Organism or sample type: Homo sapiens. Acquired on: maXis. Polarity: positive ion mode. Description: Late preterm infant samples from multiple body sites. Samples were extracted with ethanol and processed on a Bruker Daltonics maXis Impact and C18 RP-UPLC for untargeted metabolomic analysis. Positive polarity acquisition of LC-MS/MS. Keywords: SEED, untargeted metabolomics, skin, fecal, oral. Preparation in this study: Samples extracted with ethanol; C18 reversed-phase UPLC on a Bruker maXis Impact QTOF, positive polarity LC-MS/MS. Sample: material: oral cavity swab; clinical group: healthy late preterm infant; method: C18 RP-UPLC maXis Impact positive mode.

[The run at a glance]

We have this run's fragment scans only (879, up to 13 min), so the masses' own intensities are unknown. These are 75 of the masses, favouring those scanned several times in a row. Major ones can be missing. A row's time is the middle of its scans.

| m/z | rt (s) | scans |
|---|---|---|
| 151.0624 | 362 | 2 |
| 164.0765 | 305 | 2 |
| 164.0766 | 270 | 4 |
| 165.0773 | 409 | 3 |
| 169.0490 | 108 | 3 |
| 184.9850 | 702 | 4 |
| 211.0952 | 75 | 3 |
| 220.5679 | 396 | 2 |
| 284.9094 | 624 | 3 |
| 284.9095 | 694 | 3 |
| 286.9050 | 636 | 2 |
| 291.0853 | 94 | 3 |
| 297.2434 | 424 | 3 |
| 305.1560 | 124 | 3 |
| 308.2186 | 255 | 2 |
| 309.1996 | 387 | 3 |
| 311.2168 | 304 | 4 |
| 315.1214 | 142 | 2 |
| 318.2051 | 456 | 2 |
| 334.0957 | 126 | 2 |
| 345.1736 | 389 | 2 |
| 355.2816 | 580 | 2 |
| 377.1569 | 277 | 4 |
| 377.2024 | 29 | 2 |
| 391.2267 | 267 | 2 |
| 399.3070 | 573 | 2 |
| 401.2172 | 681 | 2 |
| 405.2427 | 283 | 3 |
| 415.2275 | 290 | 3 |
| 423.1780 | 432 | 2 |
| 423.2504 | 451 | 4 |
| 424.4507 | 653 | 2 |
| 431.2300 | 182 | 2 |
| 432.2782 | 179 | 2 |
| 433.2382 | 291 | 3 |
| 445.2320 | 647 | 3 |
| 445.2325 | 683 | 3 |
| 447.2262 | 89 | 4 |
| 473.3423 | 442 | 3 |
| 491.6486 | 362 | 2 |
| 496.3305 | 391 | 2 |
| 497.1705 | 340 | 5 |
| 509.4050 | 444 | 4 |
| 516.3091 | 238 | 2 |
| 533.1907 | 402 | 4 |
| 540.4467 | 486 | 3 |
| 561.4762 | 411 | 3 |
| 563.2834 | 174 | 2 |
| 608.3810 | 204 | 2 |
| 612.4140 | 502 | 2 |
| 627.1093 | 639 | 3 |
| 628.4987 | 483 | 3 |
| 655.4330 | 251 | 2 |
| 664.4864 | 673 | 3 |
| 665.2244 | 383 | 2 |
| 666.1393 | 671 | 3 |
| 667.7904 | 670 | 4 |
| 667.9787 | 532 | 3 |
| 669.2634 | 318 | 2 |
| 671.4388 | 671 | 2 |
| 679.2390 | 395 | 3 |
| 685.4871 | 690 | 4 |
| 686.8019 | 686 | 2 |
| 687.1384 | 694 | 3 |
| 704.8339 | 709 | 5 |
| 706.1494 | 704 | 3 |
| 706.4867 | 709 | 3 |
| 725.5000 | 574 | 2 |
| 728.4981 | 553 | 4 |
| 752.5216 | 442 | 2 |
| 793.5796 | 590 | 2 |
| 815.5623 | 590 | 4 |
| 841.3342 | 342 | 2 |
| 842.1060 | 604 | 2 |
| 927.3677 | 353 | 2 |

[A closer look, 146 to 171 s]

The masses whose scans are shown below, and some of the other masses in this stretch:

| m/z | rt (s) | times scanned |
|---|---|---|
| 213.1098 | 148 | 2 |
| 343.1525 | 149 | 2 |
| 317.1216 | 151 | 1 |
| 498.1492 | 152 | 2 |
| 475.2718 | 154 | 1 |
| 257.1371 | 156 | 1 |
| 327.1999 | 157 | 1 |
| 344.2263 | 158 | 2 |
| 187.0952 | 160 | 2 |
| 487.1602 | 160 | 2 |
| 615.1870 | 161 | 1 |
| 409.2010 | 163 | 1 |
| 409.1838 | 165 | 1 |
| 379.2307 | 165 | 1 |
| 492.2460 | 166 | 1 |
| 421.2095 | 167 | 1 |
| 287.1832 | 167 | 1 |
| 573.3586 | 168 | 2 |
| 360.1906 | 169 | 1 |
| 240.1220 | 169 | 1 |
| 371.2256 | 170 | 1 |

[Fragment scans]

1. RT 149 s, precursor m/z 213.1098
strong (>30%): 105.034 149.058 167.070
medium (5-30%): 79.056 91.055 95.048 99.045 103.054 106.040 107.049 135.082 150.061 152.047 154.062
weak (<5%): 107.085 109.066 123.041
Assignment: C11H17O4+; most likely C11H16O4 as [M+H]+. No structure assigned. (p = 0.85).
Peak formulas, by exact mass:
167.070 = C9H11O3+
149.058 = C9H9O2+
135.082 = C9H11O+
109.066 = C7H9O+
107.085 = C8H11+
107.049 = C7H7O+
105.034 = C7H5O+
103.054 = C8H7+
99.045 = C5H7O2+
95.048 = C6H7O+
91.055 = C7H7+
79.056 = C6H7+
Possible structures for C11H16O4 [M+H]+ (probability):
4-(3-hydroxypropyl)-2,6-dimethoxyphenol, COc1cc(CCCO)cc(OC)c1O, p=0.11
2-[2-hydroxyethoxy(phenyl)methoxy]ethanol, OCCOC(OCCO)c1ccccc1, p=0.04
none of these, p=0.85

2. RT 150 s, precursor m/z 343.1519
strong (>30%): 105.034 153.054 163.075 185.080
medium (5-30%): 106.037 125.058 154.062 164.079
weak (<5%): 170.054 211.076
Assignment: C20H23O5+; most likely C20H22O5 as [M+H]+. No structure assigned. (p = 0.83).
Peak formulas, by exact mass:
185.080 = C9H13O4+
163.075 = C10H11O2+
153.054 = C8H9O3+
125.058 = C7H9O2+
105.034 = C7H5O+

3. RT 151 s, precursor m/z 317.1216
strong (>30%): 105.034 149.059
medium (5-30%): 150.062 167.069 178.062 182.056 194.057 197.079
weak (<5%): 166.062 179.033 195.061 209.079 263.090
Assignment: Ion formula probably C14H21O8+. The call may need more than this one scan. (p = 0.56).
Peak formulas, by exact mass:
209.079 = C11H13O4+
197.079 = C10H13O4+
167.069 = C9H11O3+
149.059 = C9H9O2+
105.034 = C7H5O+

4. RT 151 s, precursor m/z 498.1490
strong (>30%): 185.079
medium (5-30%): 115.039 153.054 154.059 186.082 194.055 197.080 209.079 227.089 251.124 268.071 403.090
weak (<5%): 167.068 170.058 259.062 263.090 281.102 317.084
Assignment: Ion formula probably C19H29N3NaO9S+. Another ion of the same compound would help confirm this. (p = 0.72).
Peak formulas, by exact mass:
197.080 = C10H13O4+
153.054 = C8H9O3+
115.039 = C5H7O3+

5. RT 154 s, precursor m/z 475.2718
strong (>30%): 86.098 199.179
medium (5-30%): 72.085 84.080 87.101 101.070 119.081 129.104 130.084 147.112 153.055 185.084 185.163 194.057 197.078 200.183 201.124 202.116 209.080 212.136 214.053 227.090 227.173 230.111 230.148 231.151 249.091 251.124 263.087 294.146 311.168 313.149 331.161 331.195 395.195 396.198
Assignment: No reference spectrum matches. No confident formula. By mass alone: 101.070 C4H9N2O+, 84.080 C5H10N+.

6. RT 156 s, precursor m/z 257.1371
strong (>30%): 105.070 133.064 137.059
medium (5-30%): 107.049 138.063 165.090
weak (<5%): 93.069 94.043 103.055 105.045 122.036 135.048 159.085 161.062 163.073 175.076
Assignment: Tentatively 2-[4-(3-Hydroxypropyl)-2-methoxyphenoxy]-1,3-propanediol, COc1cc(CCCO)ccc1OC(CO)CO (C13H20O5, [M+H]+). (p = 0.62).
Peak formulas, by exact mass:
165.090 = C10H13O2+
163.073 = C10H11O2+
137.059 = C8H9O2+
133.064 = C9H9O+
107.049 = C7H7O+
105.070 = C8H9+
103.055 = C8H7+
93.069 = C7H9+
Possible structures for C13H20O5 [M+H]+ (probability):
2-[4-(3-Hydroxypropyl)-2-methoxyphenoxy]-1,3-propanediol, COc1cc(CCCO)ccc1OC(CO)CO, p=0.62
none of these, p=0.38

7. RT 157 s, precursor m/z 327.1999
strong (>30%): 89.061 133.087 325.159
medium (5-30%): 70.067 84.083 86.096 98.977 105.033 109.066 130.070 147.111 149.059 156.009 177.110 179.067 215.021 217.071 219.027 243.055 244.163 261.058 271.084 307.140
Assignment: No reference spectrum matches. No confident formula. By mass alone: 147.111 C6H15N2O2+, 109.066 C7H9O+, 89.061 C4H9O2+, 86.096 C5H12N+, 70.067 C4H8N+. Commonly read as 89.061 (polyethylene glycol unit), though other structures fit.

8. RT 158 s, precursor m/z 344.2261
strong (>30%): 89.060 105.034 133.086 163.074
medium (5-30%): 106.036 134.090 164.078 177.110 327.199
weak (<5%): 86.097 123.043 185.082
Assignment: [M+NH4]+ of C14H30O8, probably heptaethylene glycol, OCCOCCOCCOCCOCCOCCOCCO. (p = 0.89). Class: Organooxygen compounds.
Peak formulas, by exact mass:
327.199 = C14H31O8+
177.110 = C8H17O4+ (*CCOCCOCCOCCO)
163.074 = C10H11O2+
133.086 = C6H13O3+ (*CCOCCOCCO)
105.034 = C7H5O+
89.060 = C4H9O2+ (*CCOCCO)
Possible structures for C14H30O8 [M+NH4]+ (probability):
heptaethylene glycol, OCCOCCOCCOCCOCCOCCOCCO, p=0.89
none of these, p=0.11

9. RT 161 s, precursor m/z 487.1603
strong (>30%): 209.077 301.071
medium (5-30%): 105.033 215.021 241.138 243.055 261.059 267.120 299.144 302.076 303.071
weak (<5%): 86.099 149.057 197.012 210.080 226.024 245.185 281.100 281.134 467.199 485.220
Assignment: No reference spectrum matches. Tentative formulas, best first: C17H31N2O12S+ 0.10.

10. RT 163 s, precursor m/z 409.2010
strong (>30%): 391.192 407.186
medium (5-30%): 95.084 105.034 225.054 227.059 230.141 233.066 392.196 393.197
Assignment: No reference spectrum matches. Tentative formulas, best first: C17H33N2O7S+ 0.29.

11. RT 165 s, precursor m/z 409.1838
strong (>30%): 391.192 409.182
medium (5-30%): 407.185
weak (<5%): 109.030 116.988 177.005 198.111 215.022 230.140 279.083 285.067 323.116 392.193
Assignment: Ion formula probably C19H30NaO8+. A better scan would help confirm this.

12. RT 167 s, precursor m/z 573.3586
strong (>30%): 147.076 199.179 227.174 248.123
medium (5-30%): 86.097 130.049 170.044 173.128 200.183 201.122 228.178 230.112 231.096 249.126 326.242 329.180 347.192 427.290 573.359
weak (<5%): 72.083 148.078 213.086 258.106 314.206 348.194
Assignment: Tentatively CCC(C)C(NC(=O)C(N)CC(C)C)C(=O)NC(C(=O)NC(C(=O)NC(CCC(N)=O)C(=O)O)C(C)O)C(C)C or a related isomer (C26H48N6O8, [M+H]+). (p = 0.52).
Peak formulas, by exact mass:
573.359 = C26H49N6O8+ precursor
347.192 = C14H27N4O6+
248.123 = C9H18N3O5+
230.112 = C9H16N3O4+
227.174 = C12H23N2O2+
201.122 = C9H17N2O3+
199.179 = C11H23N2O+
173.128 = C8H17N2O2+
147.076 = C5H11N2O3+
130.049 = C5H8NO3+
86.097 = C5H12N+
Possible structures for C26H48N6O8 [M+H]+ (probability):
CCC(C)C(NC(=O)C(N)CC(C)C)C(=O)NC(C(=O)NC(C(=O)NC(CCC(N)=O)C(=O)O)C(C)O)C(C)C, p=0.25
none of these, p=0.75

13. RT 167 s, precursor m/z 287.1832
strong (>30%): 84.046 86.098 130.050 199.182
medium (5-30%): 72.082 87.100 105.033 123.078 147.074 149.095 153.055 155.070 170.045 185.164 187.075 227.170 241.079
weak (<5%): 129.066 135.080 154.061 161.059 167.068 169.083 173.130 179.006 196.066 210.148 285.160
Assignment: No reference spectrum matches. No confident formula. By mass alone: 84.046 C4H6NO+, 72.082 C4H10N+. Commonly read as 84.046 (glutamate or glutamine fragment), though other structures fit.

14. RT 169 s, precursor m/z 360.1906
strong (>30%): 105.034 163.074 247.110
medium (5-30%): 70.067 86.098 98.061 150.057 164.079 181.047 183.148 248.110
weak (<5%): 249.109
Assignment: C19H26N3O4+; most likely C19H25N3O4 as [M+H]+. No structure assigned. (p = 0.88). Class: Polypeptides. A better scan would help confirm this.
Peak formulas, by exact mass:
249.109 = C14H17O4+
247.110 = C18H15O+
183.148 = C10H19N2O+
163.074 = C10H11O2+
105.034 = C7H5O+
98.061 = C5H8NO+
86.098 = C5H12N+
70.067 = C4H8N+
Possible structures for C19H25N3O4 [M+H]+ (probability):
Pro-Phe-Pro, O=C(NC(Cc1ccccc1)C(=O)N1CCCC1C(=O)O)C1CCCN1, p=0.46
Phe-Pro-Pro, NC(Cc1ccccc1)C(=O)N1CCCC1C(=O)N1CCCC1C(=O)O, p=0.06
none of these, p=0.48

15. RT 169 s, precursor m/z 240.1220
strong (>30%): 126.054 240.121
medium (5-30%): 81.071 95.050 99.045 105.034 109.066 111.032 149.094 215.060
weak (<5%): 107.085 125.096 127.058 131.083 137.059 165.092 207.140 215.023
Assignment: C12H18NO4+; most likely C12H17NO4 as [M+H]+. No structure assigned. (p = 0.72).
Peak formulas, by exact mass:
240.121 = C12H18NO4+ precursor
165.092 = C10H13O2+
149.094 = C10H13O+
137.059 = C8H9O2+
126.054 = C6H8NO2+
125.096 = C8H13O+
109.066 = C7H9O+
107.085 = C8H11+
105.034 = C7H5O+
99.045 = C5H7O2+
95.050 = C6H7O+
81.071 = C6H9+

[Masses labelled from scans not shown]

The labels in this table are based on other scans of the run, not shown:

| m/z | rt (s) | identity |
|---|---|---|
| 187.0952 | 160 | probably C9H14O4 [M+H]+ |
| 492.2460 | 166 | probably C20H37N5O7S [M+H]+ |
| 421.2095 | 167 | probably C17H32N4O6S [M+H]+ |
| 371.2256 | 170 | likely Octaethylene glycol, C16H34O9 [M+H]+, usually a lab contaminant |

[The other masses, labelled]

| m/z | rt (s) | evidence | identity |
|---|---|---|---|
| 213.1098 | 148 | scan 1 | probably C11H16O4 [M+H]+ |
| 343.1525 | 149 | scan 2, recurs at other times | probably C20H22O5 [M+H]+ (perhaps background, or a peak's tail) |
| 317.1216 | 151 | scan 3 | tentatively C14H21O8+ |
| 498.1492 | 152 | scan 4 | tentatively C19H29N3NaO9S+ |
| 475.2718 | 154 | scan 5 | unlabelled |
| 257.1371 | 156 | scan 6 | tentatively 2-[4-(3-Hydroxypropyl)-2-methoxyphenoxy]-1,3-propanediol, C13H20O5 [M+H]+ |
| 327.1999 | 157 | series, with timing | probably [M+H]+ of the molecule that gives 344.2263 (likely heptaethylene glycol), usually a lab contaminant |
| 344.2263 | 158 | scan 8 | likely heptaethylene glycol, C14H30O8 [M+NH4]+, usually a lab contaminant |
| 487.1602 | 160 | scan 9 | unlabelled |
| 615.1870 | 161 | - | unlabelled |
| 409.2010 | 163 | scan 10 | unlabelled |
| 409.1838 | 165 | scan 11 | tentatively C19H30NaO8+ |
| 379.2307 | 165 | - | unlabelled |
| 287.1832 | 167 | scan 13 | unlabelled |
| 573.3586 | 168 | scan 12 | tentatively CCC(C)C(NC(=O)C(N)CC(C)C)C(=O)NC(C(=O)NC(C(=O)NC(CCC(N)=O)C(=O)O)C(C)O)C(C)C or an isomer, C26H48N6O8 [M+H]+ |
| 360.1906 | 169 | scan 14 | probably C19H25N3O4 [M+H]+ |
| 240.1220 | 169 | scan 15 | probably C12H17NO4 [M+H]+ |

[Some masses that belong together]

- At 158 s, 2 masses probably come from one molecule, likely heptaethylene glycol (C14H30O8), usually a lab contaminant: 344.2263 [M+NH4]+ and 327.1999 [M+H]+.